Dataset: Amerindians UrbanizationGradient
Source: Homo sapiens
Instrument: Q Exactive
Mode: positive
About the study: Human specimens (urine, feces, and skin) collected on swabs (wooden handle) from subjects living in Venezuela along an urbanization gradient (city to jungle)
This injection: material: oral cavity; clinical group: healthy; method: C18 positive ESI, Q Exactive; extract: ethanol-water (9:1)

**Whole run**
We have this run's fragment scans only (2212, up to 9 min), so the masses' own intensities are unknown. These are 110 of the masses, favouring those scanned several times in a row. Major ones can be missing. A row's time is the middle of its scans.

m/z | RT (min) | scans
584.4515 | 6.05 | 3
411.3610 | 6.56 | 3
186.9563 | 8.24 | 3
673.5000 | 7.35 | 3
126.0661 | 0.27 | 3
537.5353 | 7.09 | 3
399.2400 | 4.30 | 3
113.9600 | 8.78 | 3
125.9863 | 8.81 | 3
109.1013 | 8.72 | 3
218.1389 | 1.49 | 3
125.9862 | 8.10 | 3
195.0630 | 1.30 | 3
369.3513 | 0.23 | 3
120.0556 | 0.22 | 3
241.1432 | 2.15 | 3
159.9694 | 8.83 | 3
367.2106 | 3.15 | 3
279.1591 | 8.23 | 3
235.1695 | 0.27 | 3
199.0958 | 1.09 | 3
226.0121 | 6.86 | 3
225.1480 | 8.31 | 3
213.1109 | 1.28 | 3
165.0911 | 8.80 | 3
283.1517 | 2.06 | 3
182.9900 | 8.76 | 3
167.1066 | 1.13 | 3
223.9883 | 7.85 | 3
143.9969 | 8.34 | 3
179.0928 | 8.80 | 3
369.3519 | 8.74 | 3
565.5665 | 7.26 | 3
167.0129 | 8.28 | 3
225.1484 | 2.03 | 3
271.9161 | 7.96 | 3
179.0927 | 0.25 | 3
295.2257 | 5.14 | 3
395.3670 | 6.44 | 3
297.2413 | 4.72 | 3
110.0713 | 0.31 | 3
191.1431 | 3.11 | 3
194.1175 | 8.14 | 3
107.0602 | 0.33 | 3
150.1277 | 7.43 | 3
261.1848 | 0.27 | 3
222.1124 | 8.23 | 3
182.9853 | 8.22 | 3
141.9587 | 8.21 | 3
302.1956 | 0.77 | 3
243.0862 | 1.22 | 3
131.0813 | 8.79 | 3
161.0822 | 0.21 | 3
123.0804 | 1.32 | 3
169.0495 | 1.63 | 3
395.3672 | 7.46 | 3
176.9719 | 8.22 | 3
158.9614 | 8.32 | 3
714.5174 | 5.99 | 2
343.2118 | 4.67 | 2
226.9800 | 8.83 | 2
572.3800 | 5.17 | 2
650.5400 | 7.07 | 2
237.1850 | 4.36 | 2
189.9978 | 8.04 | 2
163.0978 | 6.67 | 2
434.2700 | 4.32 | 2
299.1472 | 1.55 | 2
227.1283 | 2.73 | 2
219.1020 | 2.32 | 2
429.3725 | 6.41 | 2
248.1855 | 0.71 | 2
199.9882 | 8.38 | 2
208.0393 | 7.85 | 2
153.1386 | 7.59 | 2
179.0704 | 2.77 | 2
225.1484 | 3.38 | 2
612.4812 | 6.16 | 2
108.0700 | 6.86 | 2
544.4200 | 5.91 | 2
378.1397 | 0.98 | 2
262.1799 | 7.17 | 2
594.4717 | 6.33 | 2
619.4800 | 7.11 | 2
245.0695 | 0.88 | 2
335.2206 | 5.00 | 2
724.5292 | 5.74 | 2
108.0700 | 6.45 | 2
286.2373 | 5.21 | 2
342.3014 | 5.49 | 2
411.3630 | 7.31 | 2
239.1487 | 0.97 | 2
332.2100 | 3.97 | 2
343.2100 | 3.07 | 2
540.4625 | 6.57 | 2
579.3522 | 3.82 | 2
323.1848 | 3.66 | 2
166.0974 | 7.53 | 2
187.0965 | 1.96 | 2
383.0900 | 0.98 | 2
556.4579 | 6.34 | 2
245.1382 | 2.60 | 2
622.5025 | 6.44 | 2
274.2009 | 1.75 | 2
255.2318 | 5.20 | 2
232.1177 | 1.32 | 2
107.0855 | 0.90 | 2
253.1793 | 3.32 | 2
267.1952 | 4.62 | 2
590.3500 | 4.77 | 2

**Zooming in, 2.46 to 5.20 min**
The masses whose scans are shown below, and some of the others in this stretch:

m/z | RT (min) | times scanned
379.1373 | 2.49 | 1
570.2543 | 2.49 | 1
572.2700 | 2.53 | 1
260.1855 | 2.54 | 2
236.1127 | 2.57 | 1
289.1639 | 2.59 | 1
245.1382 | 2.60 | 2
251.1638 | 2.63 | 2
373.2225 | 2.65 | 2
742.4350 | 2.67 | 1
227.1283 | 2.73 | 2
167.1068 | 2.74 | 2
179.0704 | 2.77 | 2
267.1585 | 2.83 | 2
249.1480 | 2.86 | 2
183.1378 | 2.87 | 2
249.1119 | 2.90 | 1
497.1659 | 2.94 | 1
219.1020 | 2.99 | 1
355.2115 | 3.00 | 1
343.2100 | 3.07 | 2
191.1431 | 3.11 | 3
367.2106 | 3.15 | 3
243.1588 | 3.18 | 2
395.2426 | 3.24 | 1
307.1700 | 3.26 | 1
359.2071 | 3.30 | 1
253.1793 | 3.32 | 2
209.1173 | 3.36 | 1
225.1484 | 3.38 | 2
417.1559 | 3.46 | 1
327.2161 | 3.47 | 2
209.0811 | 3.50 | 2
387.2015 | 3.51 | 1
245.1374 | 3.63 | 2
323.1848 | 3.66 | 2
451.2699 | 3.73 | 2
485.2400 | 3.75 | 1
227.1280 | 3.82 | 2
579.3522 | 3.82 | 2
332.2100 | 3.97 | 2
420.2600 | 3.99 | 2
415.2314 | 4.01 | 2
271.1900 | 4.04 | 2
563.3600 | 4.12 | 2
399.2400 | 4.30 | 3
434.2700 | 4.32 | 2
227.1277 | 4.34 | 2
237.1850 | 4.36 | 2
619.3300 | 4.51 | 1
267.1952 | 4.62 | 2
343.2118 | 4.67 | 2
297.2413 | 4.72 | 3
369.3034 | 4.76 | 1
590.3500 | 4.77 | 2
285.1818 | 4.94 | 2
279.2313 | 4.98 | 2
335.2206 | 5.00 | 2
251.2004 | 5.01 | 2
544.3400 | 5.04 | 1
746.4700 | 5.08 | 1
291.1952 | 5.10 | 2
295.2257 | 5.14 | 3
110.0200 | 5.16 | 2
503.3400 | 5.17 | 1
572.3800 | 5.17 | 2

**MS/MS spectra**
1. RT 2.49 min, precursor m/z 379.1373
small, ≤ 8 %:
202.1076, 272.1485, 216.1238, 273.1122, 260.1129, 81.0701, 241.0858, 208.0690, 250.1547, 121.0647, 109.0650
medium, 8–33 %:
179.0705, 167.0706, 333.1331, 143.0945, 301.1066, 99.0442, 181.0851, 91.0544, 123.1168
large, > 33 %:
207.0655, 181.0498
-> Ion C19H23O8+, likely [M+H]+ of C19H22O8; structure open. Estimated probability 0.93.
Candidates for C19H22O8 [M+H]+, with the chance of each: COc1cc(C(=O)C(CO)c2cc(OC)c(O)c(OC)c2)cc(OC)c1O, p=0.18 | COc1cc(C(=O)C(CO)Oc2c(OC)cccc2OC)cc(OC)c1O, p=0.07 | something else, p=0.75
Fragment ions: 333.1331: C18H21O6+ loss of CH2O2 | 301.1066: C17H17O5+ loss of C2H6O3 | 273.1122: C16H17O4+ | 241.0858: C15H13O3+ | 207.0655: C11H11O4+ | 181.0498: C9H9O4+ | 179.0705: C10H11O3+ | 167.0706: C9H11O3+ | 123.1168: C9H15+ | 121.0647: C8H9O+ | 109.0650: C7H9O+ | 99.0442: C5H7O2+ | 91.0544: C7H7+ | 81.0701: C6H9+

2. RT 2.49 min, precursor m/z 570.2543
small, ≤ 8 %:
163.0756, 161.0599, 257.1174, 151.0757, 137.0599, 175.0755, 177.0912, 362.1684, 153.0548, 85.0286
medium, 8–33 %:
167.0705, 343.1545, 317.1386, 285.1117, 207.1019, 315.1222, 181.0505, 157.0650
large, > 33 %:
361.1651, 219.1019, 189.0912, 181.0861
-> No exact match. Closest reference: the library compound, COc1ccc(C2Oc3c(OC)cc(CCCO)cc3C2COC2OC(CO)C(O)C(O)C2O)cc1OC ([M+NH4]+ 554.2596), shifted by +15.9949 (+O). (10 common, 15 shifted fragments) Formula C27H36O12, [M+NH4]+. The formula is firmer than the structure.
Fragment ions: 361.1651: C20H25O6+ | 343.1545: C20H23O5+ | 317.1386: C18H21O5+ | 315.1222: C18H19O5+ | 285.1117: C17H17O4+ | 257.1174: C16H17O3+ | 207.1019: C12H15O3+ | 189.0912: C12H13O2+ | 181.0861: C10H13O3+ | 177.0912: C11H13O2+ | 175.0755: C11H11O2+ | 167.0705: C9H11O3+ | 163.0756: C10H11O2+ | 161.0599: C10H9O2+ | 157.0650: C11H9O+ | 153.0548: C8H9O3+ | 151.0757: C9H11O2+ | 137.0599: C8H9O2+ | 85.0286: C4H5O2+

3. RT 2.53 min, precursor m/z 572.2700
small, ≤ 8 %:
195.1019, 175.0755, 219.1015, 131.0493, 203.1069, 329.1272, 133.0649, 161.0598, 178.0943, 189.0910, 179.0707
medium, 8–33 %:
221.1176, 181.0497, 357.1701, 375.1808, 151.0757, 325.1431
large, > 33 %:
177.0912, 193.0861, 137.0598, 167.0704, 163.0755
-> Ion C27H42NO12+, likely [M+NH4]+ of C27H38O12; structure open. Estimated probability 0.99.
Fragment ions: 375.1808: C21H27O6+ | 221.1176: C13H17O3+ | 219.1015: C13H15O3+ | 203.1069: C13H15O2+ | 195.1019: C11H15O3+ | 193.0861: C11H13O3+ | 181.0497: C9H9O4+ | 177.0912: C11H13O2+ | 175.0755: C11H11O2+ | 167.0704: C9H11O3+ | 163.0755: C10H11O2+ | 161.0598: C10H9O2+ | 151.0757: C9H11O2+ | 137.0598: C8H9O2+ | 133.0649: C9H9O+ | 131.0493: C9H7O+

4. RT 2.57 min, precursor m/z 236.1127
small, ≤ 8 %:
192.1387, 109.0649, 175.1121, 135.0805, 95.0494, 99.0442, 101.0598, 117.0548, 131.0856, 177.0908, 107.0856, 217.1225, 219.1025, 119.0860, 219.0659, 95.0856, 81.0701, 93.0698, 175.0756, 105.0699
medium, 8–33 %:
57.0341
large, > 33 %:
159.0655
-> Composition C9H18NO6+; not identified further. Estimated probability 0.99.
Fragment ions: 159.0655: C7H11O4+ loss of C2H7NO2 | 109.0649: C7H9O+ | 95.0494: C6H7O+ | 57.0341: C3H5O+

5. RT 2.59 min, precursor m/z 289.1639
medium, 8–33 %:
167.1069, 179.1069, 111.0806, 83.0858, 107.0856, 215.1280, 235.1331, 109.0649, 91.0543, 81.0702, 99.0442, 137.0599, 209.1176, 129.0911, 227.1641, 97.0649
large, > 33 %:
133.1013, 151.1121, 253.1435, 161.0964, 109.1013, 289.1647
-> Ion C14H25O6+, likely [M+H]+ of C14H24O6; structure open. Estimated probability 0.80.
Fragment ions: 289.1647: C14H25O6+ (precursor) | 253.1435: C14H21O4+ loss of 2 H2O | 235.1331: C14H19O3+ loss of 3 H2O | 227.1641: C13H23O3+ loss of CH2O3 | 215.1280: C11H19O4+ loss of C3H6O2 | 209.1176: C12H17O3+ | 179.1069: C11H15O2+ | 167.1069: C10H15O2+ | 161.0964: C11H13O+ | 151.1121: C10H15O+ | 137.0599: C8H9O2+ | 129.0911: C7H13O2+ | 111.0806: C7H11O+ | 109.1013: C8H13+ | 109.0649: C7H9O+ | 107.0856: C8H11+ | 99.0442: C5H7O2+ | 97.0649: C6H9O+ | 91.0543: C7H7+ | 83.0858: C6H11+ | 81.0702: C6H9+

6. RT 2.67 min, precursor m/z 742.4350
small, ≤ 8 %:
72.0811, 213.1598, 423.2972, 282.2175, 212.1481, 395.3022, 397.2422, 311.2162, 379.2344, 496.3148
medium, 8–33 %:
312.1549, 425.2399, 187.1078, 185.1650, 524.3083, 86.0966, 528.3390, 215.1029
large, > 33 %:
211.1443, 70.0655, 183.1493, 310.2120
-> Ion C34H60N7O11+, likely [M+H]+ of C34H59N7O11; structure open. Estimated probability 1.00. Class: Carboxylic acids and derivatives.
Fragment ions: 312.1549: C14H22N3O5+ | 310.2120: C16H28N3O3+ | 282.2175: C15H28N3O2+ | 215.1029: C9H15N2O4+ | 213.1598: C11H21N2O2+ | 211.1443: C11H19N2O2+ | 187.1078: C8H15N2O3+ | 185.1650: C10H21N2O+ | 183.1493: C10H19N2O+ | 86.0966: C5H12N+ | 72.0811: C4H10N+ | 70.0655: C4H8N+

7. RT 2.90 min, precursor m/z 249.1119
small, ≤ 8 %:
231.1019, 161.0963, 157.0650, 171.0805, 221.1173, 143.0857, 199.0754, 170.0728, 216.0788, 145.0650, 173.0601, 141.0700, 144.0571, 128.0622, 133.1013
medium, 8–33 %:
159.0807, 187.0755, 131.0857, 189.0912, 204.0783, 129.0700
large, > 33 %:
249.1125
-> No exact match. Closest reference: 1-[3-hydroxy-2-(2-hydroxypropan-2-yl)-2,3-dihydro-1-benzofuran-5-yl]ethanone, CC(=O)c1ccc2c(c1)C(O)C(C(C)(C)O)O2 ([M+H-H2O]+ 219.1016), shifted by +30.0106 (+CH2O). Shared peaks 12, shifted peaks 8. That gives C14H17O4+. The scaffold is a hypothesis.
Fragment ions: 249.1125: C14H17O4+ (precursor) | 231.1019: C14H15O3+ loss of H2O | 216.0788: C13H12O3+• | 204.0783: C12H12O3+• | 199.0754: C13H11O2+ | 189.0912: C12H13O2+ loss of C2H4O2 | 187.0755: C12H11O2+ loss of C2H6O2 | 171.0805: C12H11O+ loss of C2H6O3 | 161.0963: C11H13O+ loss of C3H4O3 | 159.0807: C11H11O+ loss of C3H6O3 | 157.0650: C11H9O+ loss of C3H8O3 | 145.0650: C10H9O+ | 141.0700: C11H9+ | 131.0857: C10H11+ | 129.0700: C10H9+

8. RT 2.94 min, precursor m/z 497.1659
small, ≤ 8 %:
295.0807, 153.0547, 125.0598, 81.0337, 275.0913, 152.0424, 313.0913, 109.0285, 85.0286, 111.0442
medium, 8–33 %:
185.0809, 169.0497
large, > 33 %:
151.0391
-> Composition C23H29O12+; not identified further. Estimated probability 1.00. Class: Tannins.
Fragment ions: 295.0807: C14H15O7+ | 185.0809: C9H13O4+ | 169.0497: C8H9O4+ | 153.0547: C8H9O3+ | 151.0391: C8H7O3+ | 125.0598: C7H9O2+

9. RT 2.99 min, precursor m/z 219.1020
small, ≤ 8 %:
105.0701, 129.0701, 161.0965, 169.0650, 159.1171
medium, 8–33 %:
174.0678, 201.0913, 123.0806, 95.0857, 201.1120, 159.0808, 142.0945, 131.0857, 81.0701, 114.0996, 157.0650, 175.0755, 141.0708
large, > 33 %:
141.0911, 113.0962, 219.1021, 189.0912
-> Composition C13H15O3+; not identified further.

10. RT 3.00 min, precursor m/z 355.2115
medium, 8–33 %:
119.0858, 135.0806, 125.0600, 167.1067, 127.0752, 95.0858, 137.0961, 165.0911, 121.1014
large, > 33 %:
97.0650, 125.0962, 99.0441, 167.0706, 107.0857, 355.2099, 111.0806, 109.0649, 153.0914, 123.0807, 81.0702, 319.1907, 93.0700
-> Composition C19H31O6+; not identified further. A better scan would help confirm this. Estimated probability 0.98.
Fragment ions: 355.2099: C19H31O6+ (precursor) | 319.1907: C19H27O4+ loss of 2 H2O | 167.1067: C10H15O2+ | 167.0706: C9H11O3+ | 165.0911: C10H13O2+ | 153.0914: C9H13O2+ | 137.0961: C9H13O+ | 127.0752: C7H11O2+ | 125.0600: C7H9O2+ | 119.0858: C9H11+ | 111.0806: C7H11O+ | 109.0649: C7H9O+ | 107.0857: C8H11+ | 99.0441: C5H7O2+ | 97.0650: C6H9O+ | 95.0858: C7H11+ | 93.0700: C7H9+ | 81.0702: C6H9+

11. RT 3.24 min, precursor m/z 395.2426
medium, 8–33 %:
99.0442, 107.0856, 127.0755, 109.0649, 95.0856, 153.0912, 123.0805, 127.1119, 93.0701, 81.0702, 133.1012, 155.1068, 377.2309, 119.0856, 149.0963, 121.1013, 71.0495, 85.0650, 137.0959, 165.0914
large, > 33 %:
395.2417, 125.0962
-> Ion formula probably C22H35O6+. Estimated probability 0.67.
Fragment ions: 395.2417: C22H35O6+ (precursor) | 165.0914: C10H13O2+ | 155.1068: C9H15O2+ | 153.0912: C9H13O2+ | 149.0963: C10H13O+ | 137.0959: C9H13O+ | 127.1119: C8H15O+ | 127.0755: C7H11O2+ | 119.0856: C9H11+ | 109.0649: C7H9O+ | 107.0856: C8H11+ | 99.0442: C5H7O2+ | 95.0856: C7H11+ | 93.0701: C7H9+ | 85.0650: C5H9O+ | 81.0702: C6H9+ | 71.0495: C4H7O+

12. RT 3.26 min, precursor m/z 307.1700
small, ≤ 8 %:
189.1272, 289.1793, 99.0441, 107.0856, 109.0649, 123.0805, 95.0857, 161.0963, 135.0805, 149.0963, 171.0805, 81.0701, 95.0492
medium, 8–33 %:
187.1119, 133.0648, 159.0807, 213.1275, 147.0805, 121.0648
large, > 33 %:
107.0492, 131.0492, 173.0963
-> Composition C21H23O2+; not identified further. Estimated probability 0.98.
Fragment ions: 213.1275: C15H17O+ loss of C6H6O | 189.1272: C13H17O+ | 187.1119: C13H15O+ | 173.0963: C12H13O+ | 171.0805: C12H11O+ | 161.0963: C11H13O+ | 159.0807: C11H11O+ | 149.0963: C10H13O+ | 147.0805: C10H11O+ | 133.0648: C9H9O+ | 131.0492: C9H7O+ | 121.0648: C8H9O+ | 109.0649: C7H9O+ | 107.0856: C8H11+ | 107.0492: C7H7O+ | 99.0441: C5H7O2+ | 95.0857: C7H11+ | 81.0701: C6H9+

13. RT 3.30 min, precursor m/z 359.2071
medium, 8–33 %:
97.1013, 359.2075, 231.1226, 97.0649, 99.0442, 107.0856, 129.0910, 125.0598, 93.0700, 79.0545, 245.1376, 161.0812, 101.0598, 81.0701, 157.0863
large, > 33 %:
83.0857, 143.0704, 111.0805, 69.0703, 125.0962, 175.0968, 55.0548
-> Ion formula probably C18H31O7+. Estimated probability 0.57.
Fragment ions: 359.2075: C18H31O7+ (precursor) | 245.1376: C12H21O5+ | 231.1226: C11H19O5+ | 175.0968: C8H15O4+ | 161.0812: C7H13O4+ | 157.0863: C8H13O3+ | 143.0704: C7H11O3+ | 129.0910: C7H13O2+ | 125.0598: C7H9O2+ | 111.0805: C7H11O+ | 107.0856: C8H11+ | 101.0598: C5H9O2+ | 99.0442: C5H7O2+ | 97.1013: C7H13+ | 97.0649: C6H9O+ | 93.0700: C7H9+ | 83.0857: C6H11+ | 81.0701: C6H9+ | 79.0545: C6H7+ | 69.0703: C5H9+ | 55.0548: C4H7+

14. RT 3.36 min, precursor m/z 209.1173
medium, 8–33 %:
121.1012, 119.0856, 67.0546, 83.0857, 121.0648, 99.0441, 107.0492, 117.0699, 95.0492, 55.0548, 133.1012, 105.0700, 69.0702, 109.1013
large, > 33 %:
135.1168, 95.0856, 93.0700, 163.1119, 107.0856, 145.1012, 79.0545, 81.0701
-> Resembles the [M+H]+ spectrum of Dihydroactinidiolide (CC1(C)CCCC2(C)OC(=O)C=C12, m/z 181.1223); the precursor differs by +CO. 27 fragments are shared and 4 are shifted. So [M+H]+ of C12H16O3. The link is tentative.
Fragment ions: 163.1119: C11H15O+ loss of CH2O2 | 145.1012: C11H13+ loss of CH2O2 + H2O | 135.1168: C10H15+ loss of C2H2O3 | 121.0648: C8H9O+ loss of C4H8O2 | 119.0856: C9H11+ loss of C3H6O3 | 117.0699: C9H9+ loss of C3H8O3 | 109.1013: C8H13+ | 107.0856: C8H11+ | 107.0492: C7H7O+ | 105.0700: C8H9+ | 95.0856: C7H11+ | 95.0492: C6H7O+ | 93.0700: C7H9+ | 81.0701: C6H9+ | 79.0545: C6H7+ | 69.0702: C5H9+ | 67.0546: C5H7+ | 55.0548: C4H7+

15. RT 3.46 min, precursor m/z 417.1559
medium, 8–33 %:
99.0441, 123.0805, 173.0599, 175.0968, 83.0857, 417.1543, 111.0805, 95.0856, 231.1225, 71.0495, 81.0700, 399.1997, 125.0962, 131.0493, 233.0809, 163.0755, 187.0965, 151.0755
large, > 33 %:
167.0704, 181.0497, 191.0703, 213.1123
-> Composition C22H25O8+; not identified further. Estimated probability 0.97.
Fragment ions: 417.1543: C22H25O8+ (precursor) | 233.0809: C13H13O4+ | 231.1225: C11H19O5+ | 213.1123: C11H17O4+ | 191.0703: C11H11O3+ | 187.0965: C9H15O4+ | 181.0497: C9H9O4+ | 175.0968: C8H15O4+ | 173.0599: C11H9O2+ | 167.0704: C9H11O3+ | 163.0755: C10H11O2+ | 151.0755: C9H11O2+ | 131.0493: C9H7O+ | 111.0805: C7H11O+ | 99.0441: C5H7O2+ | 95.0856: C7H11+ | 83.0857: C6H11+ | 81.0700: C6H9+ | 71.0495: C4H7O+

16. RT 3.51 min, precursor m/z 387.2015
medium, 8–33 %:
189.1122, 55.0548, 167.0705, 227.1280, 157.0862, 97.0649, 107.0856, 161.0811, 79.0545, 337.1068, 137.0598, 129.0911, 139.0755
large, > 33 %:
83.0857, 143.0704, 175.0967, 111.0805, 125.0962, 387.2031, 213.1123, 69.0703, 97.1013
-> Composition C19H31O8+; not identified further. Estimated probability 0.96.
Fragment ions: 387.2031: C19H31O8+ (precursor) | 227.1280: C12H19O4+ | 213.1123: C11H17O4+ | 189.1122: C9H17O4+ | 175.0967: C8H15O4+ | 167.0705: C9H11O3+ | 161.0811: C7H13O4+ | 157.0862: C8H13O3+ | 143.0704: C7H11O3+ | 139.0755: C8H11O2+ | 137.0598: C8H9O2+ | 129.0911: C7H13O2+ | 111.0805: C7H11O+ | 107.0856: C8H11+ | 97.1013: C7H13+ | 97.0649: C6H9O+ | 83.0857: C6H11+ | 79.0545: C6H7+ | 69.0703: C5H9+ | 55.0548: C4H7+

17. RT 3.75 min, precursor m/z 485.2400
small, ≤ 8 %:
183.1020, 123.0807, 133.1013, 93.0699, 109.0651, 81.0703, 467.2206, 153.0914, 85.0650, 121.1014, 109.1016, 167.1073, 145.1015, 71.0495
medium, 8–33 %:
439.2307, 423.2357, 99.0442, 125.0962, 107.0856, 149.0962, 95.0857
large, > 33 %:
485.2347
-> Small ions: 167.1073 C10H15O2+, 149.0962 C10H13O+, 145.1015 C11H13+, 109.1016 C8H13+, 109.0651 C7H9O+, 107.0856 C8H11+, 99.0442 C5H7O2+, 95.0857 C7H11+, 93.0699 C7H9+, 85.0650 C5H9O+, 81.0703 C6H9+, 71.0495 C4H7O+. No confident formula. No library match.

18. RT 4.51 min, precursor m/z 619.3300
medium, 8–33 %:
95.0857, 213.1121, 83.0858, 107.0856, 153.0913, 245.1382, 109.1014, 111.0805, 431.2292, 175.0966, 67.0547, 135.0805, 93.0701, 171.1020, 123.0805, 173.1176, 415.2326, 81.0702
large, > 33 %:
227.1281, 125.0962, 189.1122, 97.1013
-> Ion formula probably C30H51O13+.
Fragment ions: 431.2292: C21H35O9+ | 415.2326: C21H35O8+ | 245.1382: C12H21O5+ | 227.1281: C12H19O4+ | 213.1121: C11H17O4+ | 189.1122: C9H17O4+ | 175.0966: C8H15O4+ | 173.1176: C9H17O3+ | 171.1020: C9H15O3+ | 153.0913: C9H13O2+ | 111.0805: C7H11O+ | 109.1014: C8H13+ | 107.0856: C8H11+ | 97.1013: C7H13+ | 95.0857: C7H11+ | 93.0701: C7H9+ | 83.0858: C6H11+ | 81.0702: C6H9+ | 67.0547: C5H7+

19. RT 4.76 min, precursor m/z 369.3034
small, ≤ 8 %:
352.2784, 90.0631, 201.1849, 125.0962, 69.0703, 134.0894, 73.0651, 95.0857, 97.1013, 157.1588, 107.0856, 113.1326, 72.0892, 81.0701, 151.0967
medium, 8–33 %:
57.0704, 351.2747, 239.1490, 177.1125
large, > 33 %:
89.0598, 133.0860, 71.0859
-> Small ions: 89.0598 C4H9O2+, 71.0859 C5H11+, 69.0703 C5H9+, 57.0704 C4H9+. No confident formula. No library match.

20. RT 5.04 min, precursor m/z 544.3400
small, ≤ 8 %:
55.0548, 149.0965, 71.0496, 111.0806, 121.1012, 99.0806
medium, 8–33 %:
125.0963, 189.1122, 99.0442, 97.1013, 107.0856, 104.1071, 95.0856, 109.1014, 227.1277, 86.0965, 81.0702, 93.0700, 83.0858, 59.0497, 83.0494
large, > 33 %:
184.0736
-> [M+H]+ of LPC 20:4, C28H50NO7P (rule-based lipid annotation).
Fragment ions: 227.1277: C12H19O4+ | 189.1122: C9H17O4+ | 184.0736: C5H15NO4P+ | 149.0965: C10H13O+ | 111.0806: C7H11O+ | 109.1014: C8H13+ | 107.0856: C8H11+ | 104.1071: C5H14NO+ | 99.0806: C6H11O+ | 99.0442: C5H7O2+ | 97.1013: C7H13+ | 95.0856: C7H11+ | 93.0700: C7H9+ | 86.0965: C5H12N+ | 83.0858: C6H11+ | 83.0494: C5H7O+ | 81.0702: C6H9+ | 71.0496: C4H7O+ | 59.0497: C3H7O+ | 55.0548: C4H7+

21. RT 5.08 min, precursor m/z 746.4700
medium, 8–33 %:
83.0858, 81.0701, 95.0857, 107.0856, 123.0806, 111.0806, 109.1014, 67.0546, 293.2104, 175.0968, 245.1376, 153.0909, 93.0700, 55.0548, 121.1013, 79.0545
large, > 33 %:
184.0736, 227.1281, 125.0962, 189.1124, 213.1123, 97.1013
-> Small ions: 111.0806 C7H11O+, 109.1014 C8H13+, 107.0856 C8H11+, 97.1013 C7H13+, 95.0857 C7H11+, 93.0700 C7H9+, 83.0858 C6H11+, 81.0701 C6H9+, 79.0545 C6H7+, 67.0546 C5H7+, 55.0548 C4H7+. No confident formula. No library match.

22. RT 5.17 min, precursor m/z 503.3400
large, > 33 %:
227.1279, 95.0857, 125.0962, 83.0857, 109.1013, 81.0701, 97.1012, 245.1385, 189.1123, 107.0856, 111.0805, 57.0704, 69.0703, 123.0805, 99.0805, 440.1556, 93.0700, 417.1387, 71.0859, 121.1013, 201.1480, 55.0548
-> Small ions: 111.0805 C7H11O+, 109.1013 C8H13+, 107.0856 C8H11+, 99.0805 C6H11O+, 97.1012 C7H13+, 95.0857 C7H11+, 93.0700 C7H9+, 83.0857 C6H11+, 81.0701 C6H9+, 71.0859 C5H11+, 69.0703 C5H9+, 57.0704 C4H9+, 55.0548 C4H7+. Formula candidates: C27H51O6S+, score 0.31. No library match.

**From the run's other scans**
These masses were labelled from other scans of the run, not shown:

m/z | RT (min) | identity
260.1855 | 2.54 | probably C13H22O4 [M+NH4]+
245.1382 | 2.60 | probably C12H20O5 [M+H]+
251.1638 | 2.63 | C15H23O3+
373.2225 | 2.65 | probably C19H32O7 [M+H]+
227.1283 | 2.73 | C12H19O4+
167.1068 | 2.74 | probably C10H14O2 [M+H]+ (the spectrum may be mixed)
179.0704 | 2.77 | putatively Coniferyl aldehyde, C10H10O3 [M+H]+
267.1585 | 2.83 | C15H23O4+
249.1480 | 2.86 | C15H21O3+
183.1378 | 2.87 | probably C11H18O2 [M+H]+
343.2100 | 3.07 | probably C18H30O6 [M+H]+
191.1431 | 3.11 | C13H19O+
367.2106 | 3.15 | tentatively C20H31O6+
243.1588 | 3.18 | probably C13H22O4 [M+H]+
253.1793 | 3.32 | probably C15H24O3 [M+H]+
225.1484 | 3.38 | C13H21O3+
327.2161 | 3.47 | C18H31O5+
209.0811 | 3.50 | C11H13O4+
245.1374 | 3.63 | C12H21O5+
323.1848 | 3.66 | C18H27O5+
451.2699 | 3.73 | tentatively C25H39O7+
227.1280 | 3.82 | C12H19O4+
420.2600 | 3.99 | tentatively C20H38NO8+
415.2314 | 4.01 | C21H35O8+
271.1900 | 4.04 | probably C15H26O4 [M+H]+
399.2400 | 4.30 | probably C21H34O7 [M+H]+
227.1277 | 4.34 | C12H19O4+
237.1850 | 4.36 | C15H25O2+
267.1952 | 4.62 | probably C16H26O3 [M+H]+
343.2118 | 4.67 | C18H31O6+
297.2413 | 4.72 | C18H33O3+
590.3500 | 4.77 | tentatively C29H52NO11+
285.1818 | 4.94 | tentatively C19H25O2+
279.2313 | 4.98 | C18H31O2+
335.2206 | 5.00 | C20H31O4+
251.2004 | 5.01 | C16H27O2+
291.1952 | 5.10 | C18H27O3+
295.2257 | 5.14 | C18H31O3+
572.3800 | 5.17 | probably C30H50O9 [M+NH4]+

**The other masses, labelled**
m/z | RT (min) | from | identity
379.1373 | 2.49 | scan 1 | probably C19H22O8 [M+H]+
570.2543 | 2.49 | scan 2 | probably C27H36O12 [M+NH4]+
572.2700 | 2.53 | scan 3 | probably C27H38O12 [M+NH4]+
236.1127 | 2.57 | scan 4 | C9H18NO6+
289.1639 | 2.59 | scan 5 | probably C14H24O6 [M+H]+
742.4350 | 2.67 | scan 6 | probably C34H59N7O11 [M+H]+
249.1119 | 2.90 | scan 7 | C14H17O4+
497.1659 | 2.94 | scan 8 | C23H29O12+
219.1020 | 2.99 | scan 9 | probably C13H15O3+
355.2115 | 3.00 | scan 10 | probably C19H31O6+
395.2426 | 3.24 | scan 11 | tentatively C22H35O6+
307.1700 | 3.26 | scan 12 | C21H23O2+
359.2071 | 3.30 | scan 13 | tentatively C18H31O7+
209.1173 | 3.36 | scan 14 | probably C12H16O3 [M+H]+
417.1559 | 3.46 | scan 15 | C22H25O8+
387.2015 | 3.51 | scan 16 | C19H31O8+
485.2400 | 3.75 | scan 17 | unassigned
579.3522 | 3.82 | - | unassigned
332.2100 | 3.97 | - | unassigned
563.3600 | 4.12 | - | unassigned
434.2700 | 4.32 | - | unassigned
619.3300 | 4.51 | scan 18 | tentatively C30H51O13+
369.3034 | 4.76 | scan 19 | unassigned
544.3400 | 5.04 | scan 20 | LPC 20:4, C28H50NO7P [M+H]+
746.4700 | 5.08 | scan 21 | unassigned
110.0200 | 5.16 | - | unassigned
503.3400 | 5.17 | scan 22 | unassigned